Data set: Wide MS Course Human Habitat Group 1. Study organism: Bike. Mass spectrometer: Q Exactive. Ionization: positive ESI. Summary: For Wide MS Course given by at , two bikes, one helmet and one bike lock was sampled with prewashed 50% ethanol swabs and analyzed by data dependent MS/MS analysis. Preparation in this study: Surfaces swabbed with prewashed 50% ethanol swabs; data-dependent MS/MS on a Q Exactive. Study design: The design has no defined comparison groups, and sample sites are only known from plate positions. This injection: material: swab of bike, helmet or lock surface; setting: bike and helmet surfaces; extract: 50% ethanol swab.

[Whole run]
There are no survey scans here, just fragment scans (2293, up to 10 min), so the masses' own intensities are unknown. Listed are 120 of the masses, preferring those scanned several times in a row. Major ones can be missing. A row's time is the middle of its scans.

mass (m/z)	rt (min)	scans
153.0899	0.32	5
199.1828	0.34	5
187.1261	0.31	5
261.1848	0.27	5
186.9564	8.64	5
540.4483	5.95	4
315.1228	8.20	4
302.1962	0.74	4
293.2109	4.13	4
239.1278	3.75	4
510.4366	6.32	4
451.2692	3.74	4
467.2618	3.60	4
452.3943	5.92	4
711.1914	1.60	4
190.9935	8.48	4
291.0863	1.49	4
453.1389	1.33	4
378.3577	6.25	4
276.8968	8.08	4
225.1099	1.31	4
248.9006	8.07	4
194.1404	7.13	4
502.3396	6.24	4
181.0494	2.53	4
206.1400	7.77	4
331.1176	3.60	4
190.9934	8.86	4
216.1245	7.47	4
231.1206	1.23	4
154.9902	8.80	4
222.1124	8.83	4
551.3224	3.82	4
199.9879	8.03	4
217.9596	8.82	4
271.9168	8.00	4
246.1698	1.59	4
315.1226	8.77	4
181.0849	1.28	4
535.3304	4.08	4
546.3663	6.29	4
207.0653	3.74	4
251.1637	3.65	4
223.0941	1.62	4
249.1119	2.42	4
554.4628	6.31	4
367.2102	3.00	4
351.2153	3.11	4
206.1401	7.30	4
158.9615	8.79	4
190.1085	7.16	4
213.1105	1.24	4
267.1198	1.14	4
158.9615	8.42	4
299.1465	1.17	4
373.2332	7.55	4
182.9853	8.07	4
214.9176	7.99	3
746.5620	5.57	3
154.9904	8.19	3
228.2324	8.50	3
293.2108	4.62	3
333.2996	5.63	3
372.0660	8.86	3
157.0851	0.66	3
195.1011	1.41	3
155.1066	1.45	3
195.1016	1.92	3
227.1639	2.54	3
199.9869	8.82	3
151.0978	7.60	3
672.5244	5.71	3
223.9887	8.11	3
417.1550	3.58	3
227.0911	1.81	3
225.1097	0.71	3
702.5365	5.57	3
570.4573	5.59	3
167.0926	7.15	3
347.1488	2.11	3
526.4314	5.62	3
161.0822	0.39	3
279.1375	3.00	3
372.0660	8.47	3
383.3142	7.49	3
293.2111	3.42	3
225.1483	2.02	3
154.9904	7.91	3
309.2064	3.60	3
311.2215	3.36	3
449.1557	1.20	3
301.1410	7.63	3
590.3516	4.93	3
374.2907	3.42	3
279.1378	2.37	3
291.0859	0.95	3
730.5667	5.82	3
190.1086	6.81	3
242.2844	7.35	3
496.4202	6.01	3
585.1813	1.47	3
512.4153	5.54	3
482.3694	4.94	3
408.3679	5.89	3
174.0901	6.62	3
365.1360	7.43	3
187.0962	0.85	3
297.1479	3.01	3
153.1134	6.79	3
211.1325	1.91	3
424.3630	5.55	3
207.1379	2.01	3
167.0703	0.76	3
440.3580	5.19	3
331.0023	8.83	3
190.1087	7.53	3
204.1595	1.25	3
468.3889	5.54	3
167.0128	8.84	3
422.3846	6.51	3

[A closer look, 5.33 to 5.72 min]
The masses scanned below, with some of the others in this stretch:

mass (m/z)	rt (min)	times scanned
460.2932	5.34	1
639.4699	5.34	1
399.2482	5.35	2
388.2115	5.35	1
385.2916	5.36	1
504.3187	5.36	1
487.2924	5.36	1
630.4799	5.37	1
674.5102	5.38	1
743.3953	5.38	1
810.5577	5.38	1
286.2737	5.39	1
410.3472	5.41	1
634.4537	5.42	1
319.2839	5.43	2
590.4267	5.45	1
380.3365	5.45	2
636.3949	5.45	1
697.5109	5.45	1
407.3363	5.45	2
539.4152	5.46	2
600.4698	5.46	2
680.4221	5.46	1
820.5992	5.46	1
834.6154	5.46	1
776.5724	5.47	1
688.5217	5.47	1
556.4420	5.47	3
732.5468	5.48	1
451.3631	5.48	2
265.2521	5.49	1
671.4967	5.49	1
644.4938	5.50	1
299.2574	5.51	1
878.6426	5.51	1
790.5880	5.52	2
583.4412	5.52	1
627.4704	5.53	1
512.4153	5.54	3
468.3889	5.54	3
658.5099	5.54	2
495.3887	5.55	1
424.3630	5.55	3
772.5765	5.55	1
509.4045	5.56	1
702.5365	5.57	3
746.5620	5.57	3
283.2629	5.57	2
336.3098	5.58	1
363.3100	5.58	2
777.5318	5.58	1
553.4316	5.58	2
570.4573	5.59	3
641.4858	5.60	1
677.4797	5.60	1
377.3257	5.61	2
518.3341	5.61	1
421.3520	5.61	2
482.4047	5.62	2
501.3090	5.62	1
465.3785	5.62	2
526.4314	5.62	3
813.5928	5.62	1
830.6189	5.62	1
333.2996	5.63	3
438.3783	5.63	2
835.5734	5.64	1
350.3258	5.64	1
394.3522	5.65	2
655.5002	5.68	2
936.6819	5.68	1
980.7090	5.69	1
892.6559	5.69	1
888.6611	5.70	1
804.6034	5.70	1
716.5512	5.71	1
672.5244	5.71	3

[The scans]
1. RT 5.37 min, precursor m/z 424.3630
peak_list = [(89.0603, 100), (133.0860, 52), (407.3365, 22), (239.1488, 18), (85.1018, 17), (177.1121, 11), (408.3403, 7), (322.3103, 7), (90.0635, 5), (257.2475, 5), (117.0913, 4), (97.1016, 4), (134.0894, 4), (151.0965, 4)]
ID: Mass differences fit NH3 to 407.3365. Likely Laureth-5, CCCCCCCCCCCCOCCOCCOCCOCCOCCO or a close isomer (C22H46O6, [M+NH4]+).

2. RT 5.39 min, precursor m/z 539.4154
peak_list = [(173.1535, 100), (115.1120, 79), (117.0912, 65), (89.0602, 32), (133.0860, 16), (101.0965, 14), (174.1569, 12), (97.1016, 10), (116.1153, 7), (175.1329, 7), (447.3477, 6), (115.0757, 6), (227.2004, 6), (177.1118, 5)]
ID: Ion formula probably C28H59O9+.
Ranked candidates for C28H58O9 [M+H]+:
  CCCCOCC(C)OCC(C)OCC(C)OCC(C)OCC(C)OCC(C)OCC(C)OCC(C)O 0.10
  other 0.90

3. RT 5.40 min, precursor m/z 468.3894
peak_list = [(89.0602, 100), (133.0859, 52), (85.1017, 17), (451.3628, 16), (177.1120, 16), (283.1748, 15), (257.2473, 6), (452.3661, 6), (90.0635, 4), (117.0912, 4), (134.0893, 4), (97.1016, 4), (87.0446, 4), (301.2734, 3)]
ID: Mass differences fit NH3 to 451.3628. Ion C24H54NO7+, likely [M+NH4]+ of C24H50O7; structure open. Likely class: Organooxygen compounds.
Ranked candidates for C24H50O7 [M+NH4]+:
  Hexaethylene glycol monododecyl ether, CCCCCCCCCCCCOCCOCCOCCOCCOCCOCCO 0.38
  CCCCCCCCCCC(C)OCCOCCOCCOCCOCCOCCO (in silico) 0.05
  other 0.57

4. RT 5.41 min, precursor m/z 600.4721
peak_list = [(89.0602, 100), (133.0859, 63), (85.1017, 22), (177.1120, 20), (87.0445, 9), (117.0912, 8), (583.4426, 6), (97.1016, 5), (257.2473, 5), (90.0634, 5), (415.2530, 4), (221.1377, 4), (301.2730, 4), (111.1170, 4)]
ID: Small ions: 133.0859 C6H13O3+, 117.0912 C6H13O2+, 89.0602 C4H9O2+, 87.0445 C4H7O2+, 85.1017 C6H13+. Commonly read as 133.0859 (polyethylene glycol unit), 89.0602 (polyethylene glycol unit), though other structures fit.

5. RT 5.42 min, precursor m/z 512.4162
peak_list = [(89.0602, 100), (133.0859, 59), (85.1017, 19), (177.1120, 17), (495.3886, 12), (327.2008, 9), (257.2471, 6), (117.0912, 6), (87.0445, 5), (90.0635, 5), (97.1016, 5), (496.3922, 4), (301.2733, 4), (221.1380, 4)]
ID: Likely Dodecylheptaglycol, CCCCCCCCCCCCOCCOCCOCCOCCOCCOCCOCCO or a close isomer (C26H54O8, [M+NH4]+). Likely class: Organooxygen compounds.

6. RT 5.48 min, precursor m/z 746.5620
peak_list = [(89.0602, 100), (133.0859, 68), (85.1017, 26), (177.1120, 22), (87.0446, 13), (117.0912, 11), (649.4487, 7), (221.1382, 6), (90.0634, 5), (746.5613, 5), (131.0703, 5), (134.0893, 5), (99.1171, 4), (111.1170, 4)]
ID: [M+NH4]+ of C37H76O13; a weak lead is CCCCCCCCCCCCCOCCOCCOCCOCCOCCOCCOCCOCCOCCOCCOCCOCCO or something close to it.
Ranked candidates for C37H76O13 [M+NH4]+:
  CCCCCCCCCCCCCOCCOCCOCCOCCOCCOCCOCCOCCOCCOCCOCCOCCO 0.37
  CC(C)CCCCCCCCCCOCCOCCOCCOCCOCCOCCOCCOCCOCCOCCOCCOCCO 0.04
  other 0.59

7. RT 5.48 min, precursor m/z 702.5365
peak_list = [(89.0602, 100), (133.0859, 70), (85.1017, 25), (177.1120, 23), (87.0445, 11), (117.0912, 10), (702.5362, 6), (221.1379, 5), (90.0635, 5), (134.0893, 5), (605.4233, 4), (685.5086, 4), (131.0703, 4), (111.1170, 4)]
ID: Ion C35H76NO12+, likely [M+NH4]+ of C35H72O12; structure open.
Ranked candidates for C35H72O12 [M+NH4]+:
  CCCCCCCCCCCCCOCCOCCOCCOCCOCCOCCOCCOCCOCCOCCOCCO 0.47
  CC(C)CCCCCCCCCCOCCOCCOCCOCCOCCOCCOCCOCCOCCOCCOCCO 0.04
  other 0.49

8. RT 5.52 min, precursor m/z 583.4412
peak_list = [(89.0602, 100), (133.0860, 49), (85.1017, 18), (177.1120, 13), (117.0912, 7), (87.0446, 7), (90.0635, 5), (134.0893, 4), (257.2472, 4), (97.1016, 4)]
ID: Likely Polidocanol, CCCCCCCCCCCCOCCOCCOCCOCCOCCOCCOCCOCCOCCO or a close isomer (C30H62O10, [M+H]+). Likely class: Organooxygen compounds.

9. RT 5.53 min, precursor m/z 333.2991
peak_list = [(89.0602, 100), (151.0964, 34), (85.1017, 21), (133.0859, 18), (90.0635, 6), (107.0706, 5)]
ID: [M+H]+ of C19H40O4; a weak lead is 2-[2-(2-tridecoxyethoxy)ethoxy]ethanol, CCCCCCCCCCCCCOCCOCCOCCO or something close to it.

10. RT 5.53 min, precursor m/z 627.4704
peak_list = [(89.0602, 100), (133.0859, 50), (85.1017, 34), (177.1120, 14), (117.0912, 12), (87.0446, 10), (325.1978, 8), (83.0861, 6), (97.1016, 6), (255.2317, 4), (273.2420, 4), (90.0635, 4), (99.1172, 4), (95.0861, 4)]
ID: [M+H]+ of C32H66O11; a weak lead is CCCCCCCCCCCCOCCOCCOCCOCCOCCOCCOCCOCCOCCOCCO or something close to it.

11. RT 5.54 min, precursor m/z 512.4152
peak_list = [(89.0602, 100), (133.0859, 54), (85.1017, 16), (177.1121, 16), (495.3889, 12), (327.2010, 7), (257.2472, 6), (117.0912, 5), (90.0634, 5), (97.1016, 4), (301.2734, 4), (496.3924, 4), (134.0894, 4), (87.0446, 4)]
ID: Mass differences fit NH3 to 495.3889. Likely Dodecylheptaglycol, CCCCCCCCCCCCOCCOCCOCCOCCOCCOCCOCCO or a close isomer (C26H54O8, [M+NH4]+). Likely class: Organooxygen compounds.

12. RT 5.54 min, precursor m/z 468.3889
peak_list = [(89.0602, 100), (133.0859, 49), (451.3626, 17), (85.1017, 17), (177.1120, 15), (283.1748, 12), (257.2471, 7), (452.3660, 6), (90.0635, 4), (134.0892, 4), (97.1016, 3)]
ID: Mass differences fit NH3 to 451.3626. Ion C24H54NO7+, likely [M+NH4]+ of C24H50O7; structure open.
Ranked candidates for C24H50O7 [M+NH4]+:
  Hexaethylene glycol monododecyl ether, CCCCCCCCCCCCOCCOCCOCCOCCOCCOCCO 0.38
  CCCCCCCCCCC(C)OCCOCCOCCOCCOCCOCCO (in silico) 0.05
  other 0.57

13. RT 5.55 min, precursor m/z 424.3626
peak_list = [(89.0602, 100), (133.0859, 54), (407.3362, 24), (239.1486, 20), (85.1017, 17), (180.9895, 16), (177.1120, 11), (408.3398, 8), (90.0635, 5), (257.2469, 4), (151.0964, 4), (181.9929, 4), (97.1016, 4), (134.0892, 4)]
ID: Mass differences fit NH3 to 407.3362. Likely Laureth-5, CCCCCCCCCCCCOCCOCCOCCOCCOCCO or a close isomer (C22H46O6, [M+NH4]+).

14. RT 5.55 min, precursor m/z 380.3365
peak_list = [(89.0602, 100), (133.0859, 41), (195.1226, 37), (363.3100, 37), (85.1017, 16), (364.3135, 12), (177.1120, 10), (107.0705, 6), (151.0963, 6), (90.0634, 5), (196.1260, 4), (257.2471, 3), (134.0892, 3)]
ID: Mass differences fit NH3 to 363.3100. Likely 3,6,9,12-Tetraoxatetracosan-1-ol, CCCCCCCCCCCCOCCOCCOCCOCCO or a close isomer (C20H42O5, [M+NH4]+). Likely class: Organooxygen compounds.

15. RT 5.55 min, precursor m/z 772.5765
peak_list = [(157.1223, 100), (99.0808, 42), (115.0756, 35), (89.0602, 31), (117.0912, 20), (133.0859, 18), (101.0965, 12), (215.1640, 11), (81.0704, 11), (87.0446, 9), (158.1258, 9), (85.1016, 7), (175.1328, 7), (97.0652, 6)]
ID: Ion formula probably C39H82NO13+.
Ranked candidates for C39H78O13 [M+NH4]+:
  C=CCOCC(C)OCC(C)OCC(C)OCC(C)OCC(C)OCC(C)OCC(C)OCC(C)OCC(C)OCC(C)OCC(C)OCC(C)O (in silico) 0.09
  C=CCOC(C)COC(C)COC(C)COC(C)COC(C)COC(C)COC(C)COC(C)COC(C)COC(C)COC(C)COC(C)CO (in silico) 0.04
  other 0.87

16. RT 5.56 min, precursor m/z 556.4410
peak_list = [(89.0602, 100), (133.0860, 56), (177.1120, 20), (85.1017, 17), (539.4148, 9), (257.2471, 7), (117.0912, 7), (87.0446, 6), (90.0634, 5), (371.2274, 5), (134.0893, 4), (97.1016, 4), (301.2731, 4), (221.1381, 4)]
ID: [M+NH4]+ of C28H58O9; a weak lead is Octaethylene glycol monododecyl ether, CCCCCCCCCCCCOCCOCCOCCOCCOCCOCCOCCOCCO or something close to it.

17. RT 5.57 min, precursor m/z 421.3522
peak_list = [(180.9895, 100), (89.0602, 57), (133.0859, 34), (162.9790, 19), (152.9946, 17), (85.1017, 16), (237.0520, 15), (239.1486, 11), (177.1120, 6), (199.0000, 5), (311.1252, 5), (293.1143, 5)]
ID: Ion C23H49O6+, likely [M+H]+ of C23H48O6; structure open. Much of the strong signal is not assigned to this ion.

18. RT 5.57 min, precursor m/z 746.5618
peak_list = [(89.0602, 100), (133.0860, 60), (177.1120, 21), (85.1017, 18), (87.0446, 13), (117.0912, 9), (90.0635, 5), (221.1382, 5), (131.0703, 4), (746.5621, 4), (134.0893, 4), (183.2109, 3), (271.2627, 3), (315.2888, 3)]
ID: [M+NH4]+ of C37H76O13; a weak lead is CCCCCCCCCCCCCOCCOCCOCCOCCOCCOCCOCCOCCOCCOCCOCCOCCO or something close to it.
Ranked candidates for C37H76O13 [M+NH4]+:
  CCCCCCCCCCCCCOCCOCCOCCOCCOCCOCCOCCOCCOCCOCCOCCOCCO 0.37
  CC(C)CCCCCCCCCCOCCOCCOCCOCCOCCOCCOCCOCCOCCOCCOCCOCCO 0.04
  other 0.59

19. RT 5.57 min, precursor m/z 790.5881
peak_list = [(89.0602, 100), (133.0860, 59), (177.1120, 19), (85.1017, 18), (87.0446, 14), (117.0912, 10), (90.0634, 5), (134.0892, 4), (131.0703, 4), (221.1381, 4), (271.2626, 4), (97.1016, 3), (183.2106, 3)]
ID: Ion C39H84NO14+, likely [M+NH4]+ of C39H80O14; structure open.
Ranked candidates for C39H80O14 [M+NH4]+:
  CCCCCCCCCCCCCOCCOCCOCCOCCOCCOCCOCCOCCOCCOCCOCCOCCOCCO 0.45
  CC(C)CCCCCCCCCCOCCOCCOCCOCCOCCOCCOCCOCCOCCOCCOCCOCCOCCO 0.05
  other 0.50

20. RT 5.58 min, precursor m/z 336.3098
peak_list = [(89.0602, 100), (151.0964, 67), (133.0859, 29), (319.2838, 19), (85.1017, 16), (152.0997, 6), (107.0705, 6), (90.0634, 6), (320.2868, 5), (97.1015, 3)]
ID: Mass differences fit NH3 to 319.2838. Likely Triethylene Glycol Monododecyl Ether, CCCCCCCCCCCCOCCOCCOCCO or a close isomer (C18H38O4, [M+NH4]+).

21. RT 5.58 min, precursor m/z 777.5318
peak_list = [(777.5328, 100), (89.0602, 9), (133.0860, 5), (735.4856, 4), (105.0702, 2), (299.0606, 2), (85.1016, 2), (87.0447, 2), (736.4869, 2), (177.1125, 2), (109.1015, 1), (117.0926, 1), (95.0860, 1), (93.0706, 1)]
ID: Mass differences fit C3H6 to 735.4856. Small ions: 133.0860 C6H13O3+, 105.0702 C8H9+, 89.0602 C4H9O2+, 87.0447 C4H7O2+, 85.1016 C6H13+. Commonly read as 133.0860 (polyethylene glycol unit), 89.0602 (polyethylene glycol unit), though other structures fit.

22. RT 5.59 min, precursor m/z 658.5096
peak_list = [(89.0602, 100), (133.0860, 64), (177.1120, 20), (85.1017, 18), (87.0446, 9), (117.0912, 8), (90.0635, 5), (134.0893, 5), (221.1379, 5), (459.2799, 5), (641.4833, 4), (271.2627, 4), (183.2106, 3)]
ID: [M+NH4]+ of C33H68O11; a weak lead is C13-Alcohol-10-ethoxylate, CCCCCCCCCCCCCOCCOCCOCCOCCOCCOCCOCCOCCOCCOCCO or something close to it.
Ranked candidates for C33H68O11 [M+NH4]+:
  C13-Alcohol-10-ethoxylate, CCCCCCCCCCCCCOCCOCCOCCOCCOCCOCCOCCOCCOCCOCCO 0.38
  CC(C)CCCCCCCCCCOCCOCCOCCOCCOCCOCCOCCOCCOCCOCCO 0.04
  other 0.58

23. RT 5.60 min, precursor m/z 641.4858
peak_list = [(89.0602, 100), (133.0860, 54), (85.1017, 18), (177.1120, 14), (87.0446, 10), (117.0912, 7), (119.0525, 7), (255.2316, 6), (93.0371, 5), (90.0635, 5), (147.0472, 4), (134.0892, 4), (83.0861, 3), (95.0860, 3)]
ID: Elutes with scan 22, and the two masses fit one molecule, C33H68O11, as [M+NH4]+ there and [M+H]+ here. So this ion is probably C33H69O11+.

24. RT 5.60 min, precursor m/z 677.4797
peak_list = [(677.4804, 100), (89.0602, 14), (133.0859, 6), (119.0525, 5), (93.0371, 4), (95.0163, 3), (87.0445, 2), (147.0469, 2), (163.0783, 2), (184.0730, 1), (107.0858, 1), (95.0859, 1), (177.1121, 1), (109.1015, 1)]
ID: Small ions: 133.0859 C6H13O3+, 107.0858 C8H11+, 95.0859 C7H11+, 89.0602 C4H9O2+, 87.0445 C4H7O2+. Commonly read as 133.0859 (polyethylene glycol unit), 89.0602 (polyethylene glycol unit), though other structures fit.

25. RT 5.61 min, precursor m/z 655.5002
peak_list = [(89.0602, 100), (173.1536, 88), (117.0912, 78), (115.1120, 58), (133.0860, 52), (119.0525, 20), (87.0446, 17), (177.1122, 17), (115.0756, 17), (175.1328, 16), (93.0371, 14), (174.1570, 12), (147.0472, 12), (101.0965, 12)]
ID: Small ions: 173.1536 C10H21O2+, 133.0860 C6H13O3+, 117.0912 C6H13O2+, 115.1120 C7H15O+, 89.0602 C4H9O2+. Commonly read as 133.0860 (polyethylene glycol unit), 89.0602 (polyethylene glycol unit), though other structures fit.

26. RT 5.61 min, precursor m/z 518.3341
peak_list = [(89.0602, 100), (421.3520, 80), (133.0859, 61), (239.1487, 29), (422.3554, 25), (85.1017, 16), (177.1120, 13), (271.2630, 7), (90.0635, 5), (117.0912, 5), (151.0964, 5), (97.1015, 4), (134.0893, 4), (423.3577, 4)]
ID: [M+NH4]+ of C23H48O9S; a weak lead is CCCCCCCCCCCCCOCCOCCOCCOCCOCCOS(=O)(=O)O or something close to it. Likely class: Organic sulfuric acids and derivatives.

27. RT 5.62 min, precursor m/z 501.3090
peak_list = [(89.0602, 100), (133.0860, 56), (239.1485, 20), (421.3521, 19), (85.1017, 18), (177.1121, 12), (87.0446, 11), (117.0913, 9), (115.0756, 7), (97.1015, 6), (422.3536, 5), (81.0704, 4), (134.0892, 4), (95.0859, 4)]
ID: Comes out with scan 26, and the two masses fit one molecule, C23H48O9S, as [M+NH4]+ there and [M+H]+ here. Mass differences fit SO3 to 421.3521. [M+H]+ of C23H48O9S; a weak lead is CCCCCCCCCCCCCOCCOCCOCCOCCOCCOS(=O)(=O)O or something close to it. Likely class: Organic sulfuric acids and derivatives.

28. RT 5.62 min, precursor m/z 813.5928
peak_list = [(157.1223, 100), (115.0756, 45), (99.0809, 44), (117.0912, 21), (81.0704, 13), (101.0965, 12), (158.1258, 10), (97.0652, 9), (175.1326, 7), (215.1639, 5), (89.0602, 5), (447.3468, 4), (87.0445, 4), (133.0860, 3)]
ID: Ion C42H85O14+, likely [M+H]+ of C42H84O14; structure open.
Ranked candidates for C42H84O14 [M+H]+:
  C=CCOCC(C)OCC(C)OCC(C)OCC(C)OCC(C)OCC(C)OCC(C)OCC(C)OCC(C)OCC(C)OCC(C)OCC(C)OCC(C)O (in silico) 0.05
  C=CCOC(C)COC(C)COC(C)COC(C)COC(C)COC(C)COC(C)COC(C)COC(C)COC(C)COC(C)COC(C)COC(C)CO (in silico) 0.05
  other 0.90

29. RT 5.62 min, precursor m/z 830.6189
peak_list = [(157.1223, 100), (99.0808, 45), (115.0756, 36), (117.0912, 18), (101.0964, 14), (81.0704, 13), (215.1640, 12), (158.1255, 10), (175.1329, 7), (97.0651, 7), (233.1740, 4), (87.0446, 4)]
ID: Appears at about the same time as scan 28, and together they fit one molecule, C42H84O14, as [M+H]+ there and [M+NH4]+ here. So this ion is probably C42H88NO14+.
Ranked candidates for C42H84O14 [M+NH4]+:
  C=CCOCC(C)OCC(C)OCC(C)OCC(C)OCC(C)OCC(C)OCC(C)OCC(C)OCC(C)OCC(C)OCC(C)OCC(C)OCC(C)O (in silico) 0.15
  other 0.85

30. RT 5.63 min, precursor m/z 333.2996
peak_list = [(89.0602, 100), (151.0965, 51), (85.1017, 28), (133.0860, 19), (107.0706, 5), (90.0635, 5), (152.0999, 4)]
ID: [M+H]+ of C19H40O4; a weak lead is 2-[2-(2-tridecoxyethoxy)ethoxy]ethanol, CCCCCCCCCCCCCOCCOCCOCCO or something close to it. Likely class: Organooxygen compounds.

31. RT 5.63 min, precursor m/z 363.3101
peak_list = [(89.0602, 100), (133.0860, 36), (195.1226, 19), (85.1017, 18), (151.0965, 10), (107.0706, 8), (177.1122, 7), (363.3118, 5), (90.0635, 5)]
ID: [M+H]+ of C20H42O5; a weak lead is 3,6,9,12-Tetraoxatetracosan-1-ol, CCCCCCCCCCCCOCCOCCOCCOCCO or something close to it.
Ranked candidates for C20H42O5 [M+H]+:
  3,6,9,12-Tetraoxatetracosan-1-ol, CCCCCCCCCCCCOCCOCCOCCOCCO 0.30
  2-[2-[2-[2-(3-methylundecoxy)ethoxy]ethoxy]ethoxy]ethanol, CCCCCCCCC(C)CCOCCOCCOCCOCCO 0.03
  other 0.67

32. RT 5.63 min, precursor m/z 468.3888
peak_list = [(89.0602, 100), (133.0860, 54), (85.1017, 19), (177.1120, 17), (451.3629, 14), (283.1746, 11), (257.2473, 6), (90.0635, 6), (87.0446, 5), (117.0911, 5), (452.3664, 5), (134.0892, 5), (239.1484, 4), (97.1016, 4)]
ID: Mass differences fit NH3 to 451.3629. Ion C24H54NO7+, likely [M+NH4]+ of C24H50O7; structure open.
Ranked candidates for C24H50O7 [M+NH4]+:
  Hexaethylene glycol monododecyl ether, CCCCCCCCCCCCOCCOCCOCCOCCOCCOCCO 0.38
  CCCCCCCCCCC(C)OCCOCCOCCOCCOCCOCCO (in silico) 0.05
  other 0.57

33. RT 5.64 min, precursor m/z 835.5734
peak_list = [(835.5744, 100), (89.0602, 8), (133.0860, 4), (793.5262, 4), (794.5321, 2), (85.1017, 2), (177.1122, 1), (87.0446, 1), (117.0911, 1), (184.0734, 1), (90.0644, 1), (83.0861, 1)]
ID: Elutes with scan 28, and together they fit one molecule, C42H84O14, as [M+H]+ there and [M+Na]+ here. So this ion is probably C42H84NaO14+.

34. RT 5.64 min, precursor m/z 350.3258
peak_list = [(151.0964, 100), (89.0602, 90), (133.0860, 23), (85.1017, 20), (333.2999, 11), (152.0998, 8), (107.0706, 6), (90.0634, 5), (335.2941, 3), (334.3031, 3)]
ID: Comes out with scan 9, and together they fit one molecule, C19H40O4, as [M+H]+ there and [M+NH4]+ here. Mass differences fit NH3 to 333.2999. [M+NH4]+ of C19H40O4; a weak lead is 2-[2-(2-tridecoxyethoxy)ethoxy]ethanol, CCCCCCCCCCCCCOCCOCCOCCO or something close to it. Likely class: Organooxygen compounds.

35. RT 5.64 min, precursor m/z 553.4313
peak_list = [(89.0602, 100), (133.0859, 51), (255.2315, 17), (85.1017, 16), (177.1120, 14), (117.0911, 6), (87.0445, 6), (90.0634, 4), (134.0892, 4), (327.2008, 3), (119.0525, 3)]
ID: Ion C29H61O9+, likely [M+H]+ of C29H60O9; structure open.
Ranked candidates for C29H60O9 [M+H]+:
  CCCCCCCCCCCCCOCCOCCOCCOCCOCCOCCOCCOCCO 0.28
  other 0.72

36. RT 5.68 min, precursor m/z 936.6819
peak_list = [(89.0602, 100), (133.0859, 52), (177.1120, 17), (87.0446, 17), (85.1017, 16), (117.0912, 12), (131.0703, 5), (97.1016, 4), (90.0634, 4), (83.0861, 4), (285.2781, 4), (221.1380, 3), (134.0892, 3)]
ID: [M+NH4]+ of C46H94O17; a weak lead is CCCCCCCCCCCCCCOCCOCCOCCOCCOCCOCCOCCOCCOCCOCCOCCOCCOCCOCCOCCOCCO or something close to it. Likely class: Organooxygen compounds.
Ranked candidates for C46H94O17 [M+NH4]+:
  CCCCCCCCCCCCCCOCCOCCOCCOCCOCCOCCOCCOCCOCCOCCOCCOCCOCCOCCOCCOCCO 0.41
  other 0.59

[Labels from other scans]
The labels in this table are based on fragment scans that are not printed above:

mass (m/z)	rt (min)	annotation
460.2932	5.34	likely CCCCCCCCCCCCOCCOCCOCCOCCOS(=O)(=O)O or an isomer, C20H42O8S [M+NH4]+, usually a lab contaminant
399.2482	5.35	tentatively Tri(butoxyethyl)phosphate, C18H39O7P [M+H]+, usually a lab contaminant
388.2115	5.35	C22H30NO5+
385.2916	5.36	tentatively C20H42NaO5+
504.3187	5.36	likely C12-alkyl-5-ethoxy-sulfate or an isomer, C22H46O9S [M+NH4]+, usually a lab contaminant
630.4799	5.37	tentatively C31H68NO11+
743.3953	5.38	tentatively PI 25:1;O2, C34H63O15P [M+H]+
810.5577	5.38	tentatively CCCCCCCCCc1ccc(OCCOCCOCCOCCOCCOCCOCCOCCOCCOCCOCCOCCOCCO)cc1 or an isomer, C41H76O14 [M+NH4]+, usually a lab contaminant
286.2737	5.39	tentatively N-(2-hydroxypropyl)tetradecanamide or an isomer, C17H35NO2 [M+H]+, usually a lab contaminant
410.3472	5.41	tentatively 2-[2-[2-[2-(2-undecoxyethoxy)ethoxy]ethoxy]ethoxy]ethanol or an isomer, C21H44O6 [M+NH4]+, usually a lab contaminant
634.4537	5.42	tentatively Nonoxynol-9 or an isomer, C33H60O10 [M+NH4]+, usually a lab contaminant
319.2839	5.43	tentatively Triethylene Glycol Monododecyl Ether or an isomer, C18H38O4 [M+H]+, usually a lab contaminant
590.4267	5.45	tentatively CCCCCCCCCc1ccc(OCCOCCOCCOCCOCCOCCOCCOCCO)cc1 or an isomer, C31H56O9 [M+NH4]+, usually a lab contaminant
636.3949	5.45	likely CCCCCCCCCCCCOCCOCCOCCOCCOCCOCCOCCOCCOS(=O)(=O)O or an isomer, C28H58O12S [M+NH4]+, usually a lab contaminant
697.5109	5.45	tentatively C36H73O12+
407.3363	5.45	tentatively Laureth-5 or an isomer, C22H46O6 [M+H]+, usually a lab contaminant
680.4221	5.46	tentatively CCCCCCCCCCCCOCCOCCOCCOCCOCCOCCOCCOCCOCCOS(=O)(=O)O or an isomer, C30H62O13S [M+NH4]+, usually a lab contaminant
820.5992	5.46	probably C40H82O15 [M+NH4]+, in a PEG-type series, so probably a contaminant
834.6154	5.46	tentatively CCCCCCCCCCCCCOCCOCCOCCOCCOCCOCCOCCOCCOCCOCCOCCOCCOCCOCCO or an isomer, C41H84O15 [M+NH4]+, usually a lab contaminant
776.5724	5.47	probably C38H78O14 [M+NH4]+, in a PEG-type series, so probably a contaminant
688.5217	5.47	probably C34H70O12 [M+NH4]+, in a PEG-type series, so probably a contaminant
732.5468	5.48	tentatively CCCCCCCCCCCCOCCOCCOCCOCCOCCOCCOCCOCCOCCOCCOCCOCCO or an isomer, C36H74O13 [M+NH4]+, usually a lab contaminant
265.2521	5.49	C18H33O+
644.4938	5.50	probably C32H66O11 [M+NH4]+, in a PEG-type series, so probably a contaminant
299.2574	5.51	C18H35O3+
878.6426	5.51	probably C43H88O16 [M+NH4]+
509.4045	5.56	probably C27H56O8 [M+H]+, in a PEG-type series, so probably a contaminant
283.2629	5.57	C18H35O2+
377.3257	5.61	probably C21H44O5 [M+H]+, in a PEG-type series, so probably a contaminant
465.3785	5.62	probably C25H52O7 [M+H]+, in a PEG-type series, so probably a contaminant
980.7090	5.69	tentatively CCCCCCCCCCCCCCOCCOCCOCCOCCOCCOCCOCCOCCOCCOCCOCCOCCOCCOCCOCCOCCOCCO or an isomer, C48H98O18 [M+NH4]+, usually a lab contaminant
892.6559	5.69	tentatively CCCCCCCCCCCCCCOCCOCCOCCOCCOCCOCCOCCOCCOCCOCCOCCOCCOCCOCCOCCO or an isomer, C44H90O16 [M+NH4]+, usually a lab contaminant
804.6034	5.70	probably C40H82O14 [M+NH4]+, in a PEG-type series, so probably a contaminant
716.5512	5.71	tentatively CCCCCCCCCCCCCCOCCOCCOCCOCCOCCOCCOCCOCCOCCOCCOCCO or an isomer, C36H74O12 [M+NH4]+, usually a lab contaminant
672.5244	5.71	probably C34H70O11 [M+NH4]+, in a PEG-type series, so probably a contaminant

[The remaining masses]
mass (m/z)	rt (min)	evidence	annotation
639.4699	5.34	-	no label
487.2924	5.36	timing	probably [M+H]+ of the molecule that gives 504.3187 (likely C12-alkyl-5-ethoxy-sulfate or an isomer), usually a lab contaminant
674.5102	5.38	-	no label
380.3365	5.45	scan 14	likely 3,6,9,12-Tetraoxatetracosan-1-ol or an isomer, C20H42O5 [M+NH4]+, usually a lab contaminant
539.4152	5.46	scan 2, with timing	probably [M+H]+ of the molecule that gives 556.4420 (tentatively Octaethylene glycol monododecyl ether or an isomer), usually a lab contaminant
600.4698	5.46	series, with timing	probably [M+NH4]+ of the molecule that gives 583.4412 (likely Polidocanol or an isomer), usually a lab contaminant
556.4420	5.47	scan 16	tentatively Octaethylene glycol monododecyl ether or an isomer, C28H58O9 [M+NH4]+, usually a lab contaminant
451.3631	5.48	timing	probably [M+H]+ of the molecule that gives 468.3889 (C24H50O7), in a PEG-type series, so probably a contaminant
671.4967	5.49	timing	probably [M+H]+ of the molecule that gives 688.5217 (C34H70O12), in a PEG-type series, so probably a contaminant
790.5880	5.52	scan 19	probably C39H80O14 [M+NH4]+
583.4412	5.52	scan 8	likely Polidocanol or an isomer, C30H62O10 [M+H]+, usually a lab contaminant
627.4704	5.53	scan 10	tentatively CCCCCCCCCCCCOCCOCCOCCOCCOCCOCCOCCOCCOCCOCCO or an isomer, C32H66O11 [M+H]+, usually a lab contaminant
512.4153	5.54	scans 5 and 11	likely Dodecylheptaglycol or an isomer, C26H54O8 [M+NH4]+, usually a lab contaminant
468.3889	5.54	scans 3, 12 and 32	probably C24H50O7 [M+NH4]+, in a PEG-type series, so probably a contaminant
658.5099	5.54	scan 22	tentatively C13-Alcohol-10-ethoxylate or an isomer, C33H68O11 [M+NH4]+, usually a lab contaminant
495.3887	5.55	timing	probably [M+H]+ of the molecule that gives 512.4153 (likely Dodecylheptaglycol or an isomer), usually a lab contaminant
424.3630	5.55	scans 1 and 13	likely Laureth-5 or an isomer, C22H46O6 [M+NH4]+, usually a lab contaminant
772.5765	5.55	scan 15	tentatively C39H82NO13+
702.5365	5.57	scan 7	probably C35H72O12 [M+NH4]+
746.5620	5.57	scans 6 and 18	tentatively CCCCCCCCCCCCCOCCOCCOCCOCCOCCOCCOCCOCCOCCOCCOCCOCCO or an isomer, C37H76O13 [M+NH4]+, usually a lab contaminant
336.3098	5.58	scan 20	likely Triethylene Glycol Monododecyl Ether or an isomer, C18H38O4 [M+NH4]+, usually a lab contaminant
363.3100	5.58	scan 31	tentatively 3,6,9,12-Tetraoxatetracosan-1-ol or an isomer, C20H42O5 [M+H]+, usually a lab contaminant
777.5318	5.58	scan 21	no label
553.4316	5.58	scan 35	probably C29H60O9 [M+H]+, in a PEG-type series, so probably a contaminant
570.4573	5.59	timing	probably [M+NH4]+ of the molecule that gives 553.4316 (C29H60O9), in a PEG-type series, so probably a contaminant
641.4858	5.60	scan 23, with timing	probably [M+H]+ of the molecule that gives 658.5099 (tentatively C13-Alcohol-10-ethoxylate or an isomer), usually a lab contaminant
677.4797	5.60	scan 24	no label
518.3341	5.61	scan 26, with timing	probably [M+NH4]+ of the molecule that gives 501.3090 (tentatively CCCCCCCCCCCCCOCCOCCOCCOCCOCCOS(=O)(=O)O or an isomer), usually a lab contaminant
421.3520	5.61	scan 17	probably C23H48O6 [M+H]+ (the spectrum may be mixed), in a PEG-type series, so probably a contaminant
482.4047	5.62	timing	probably [M+NH4]+ of the molecule that gives 465.3785 (C25H52O7), in a PEG-type series, so probably a contaminant
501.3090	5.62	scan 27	tentatively CCCCCCCCCCCCCOCCOCCOCCOCCOCCOS(=O)(=O)O or an isomer, C23H48O9S [M+H]+, usually a lab contaminant
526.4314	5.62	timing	probably [M+NH4]+ of the molecule that gives 509.4045 (C27H56O8), in a PEG-type series, so probably a contaminant
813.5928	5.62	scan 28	probably C42H84O14 [M+H]+
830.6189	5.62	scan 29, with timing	probably [M+NH4]+ of the molecule that gives 813.5928 (C42H84O14)
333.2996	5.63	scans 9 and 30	tentatively 2-[2-(2-tridecoxyethoxy)ethoxy]ethanol or an isomer, C19H40O4 [M+H]+, usually a lab contaminant
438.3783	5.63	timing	probably [M+NH4]+ of the molecule that gives 421.3520 (C23H48O6), in a PEG-type series, so probably a contaminant
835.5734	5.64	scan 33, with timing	probably [M+Na]+ of the molecule that gives 813.5928 (C42H84O14)
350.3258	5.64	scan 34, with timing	probably [M+NH4]+ of the molecule that gives 333.2996 (tentatively 2-[2-(2-tridecoxyethoxy)ethoxy]ethanol or an isomer), usually a lab contaminant
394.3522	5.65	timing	probably [M+NH4]+ of the molecule that gives 377.3257 (C21H44O5), in a PEG-type series, so probably a contaminant
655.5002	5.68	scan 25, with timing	probably [M+H]+ of the molecule that gives 672.5244 (C34H70O11), in a PEG-type series, so probably a contaminant
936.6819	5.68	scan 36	tentatively CCCCCCCCCCCCCCOCCOCCOCCOCCOCCOCCOCCOCCOCCOCCOCCOCCOCCOCCOCCOCCO or an isomer, C46H94O17 [M+NH4]+, usually a lab contaminant
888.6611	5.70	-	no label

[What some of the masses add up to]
- At 5.36 min, 2 masses probably come from one molecule, likely C12-alkyl-5-ethoxy-sulfate or an isomer (C22H46O9S), usually a lab contaminant: 504.3187 [M+NH4]+ and 487.2924 [M+H]+.
- At 5.47 min, 2 masses probably come from one molecule, C34H70O12, in a PEG-type series, so probably a contaminant: 688.5217 [M+NH4]+ and 671.4967 [M+H]+.
- At 5.47 min, 2 masses probably come from one molecule, tentatively Octaethylene glycol monododecyl ether or an isomer (C28H58O9), usually a lab contaminant: 556.4420 [M+NH4]+ and 539.4152 [M+H]+.
- At 5.52 min, 2 masses probably come from one molecule, likely Polidocanol or an isomer (C30H62O10), usually a lab contaminant: 583.4412 [M+H]+ and 600.4698 [M+NH4]+.
- At 5.54 min, 2 masses probably come from one molecule, likely Dodecylheptaglycol or an isomer (C26H54O8), usually a lab contaminant: 512.4153 [M+NH4]+ and 495.3887 [M+H]+.
- At 5.54 min, 2 masses probably come from one molecule, C24H50O7, in a PEG-type series, so probably a contaminant: 468.3889 [M+NH4]+ and 451.3631 [M+H]+.
- At 5.54 min, 2 masses probably come from one molecule, tentatively C13-Alcohol-10-ethoxylate or an isomer (C33H68O11), usually a lab contaminant: 658.5099 [M+NH4]+ and 641.4858 [M+H]+.
- At 5.56 min, 2 masses probably come from one molecule, C27H56O8, in a PEG-type series, so probably a contaminant: 509.4045 [M+H]+ and 526.4314 [M+NH4]+.
- At 5.58 min, 2 masses probably come from one molecule, C29H60O9, in a PEG-type series, so probably a contaminant: 553.4316 [M+H]+ and 570.4573 [M+NH4]+.
- At 5.61 min, 2 masses probably come from one molecule, C21H44O5, in a PEG-type series, so probably a contaminant: 377.3257 [M+H]+ and 394.3522 [M+NH4]+.
- At 5.61 min, 2 masses probably come from one molecule, C23H48O6, in a PEG-type series, so probably a contaminant: 421.3520 [M+H]+ and 438.3783 [M+NH4]+.
- At 5.62 min, 2 masses probably come from one molecule, tentatively CCCCCCCCCCCCCOCCOCCOCCOCCOCCOS(=O)(=O)O or an isomer (C23H48O9S), usually a lab contaminant: 501.3090 [M+H]+ and 518.3341 [M+NH4]+.
- At 5.62 min, 2 masses probably come from one molecule, C25H52O7, in a PEG-type series, so probably a contaminant: 465.3785 [M+H]+ and 482.4047 [M+NH4]+.
- At 5.62 min, 3 masses probably come from one molecule, C42H84O14: 813.5928 [M+H]+, 835.5734 [M+Na]+ and 830.6189 [M+NH4]+.
- At 5.63 min, 2 masses probably come from one molecule, tentatively 2-[2-(2-tridecoxyethoxy)ethoxy]ethanol or an isomer (C19H40O4), usually a lab contaminant: 333.2996 [M+H]+ and 350.3258 [M+NH4]+.
- At 5.71 min, 2 masses probably come from one molecule, C34H70O11, in a PEG-type series, so probably a contaminant: 672.5244 [M+NH4]+ and 655.5002 [M+H]+.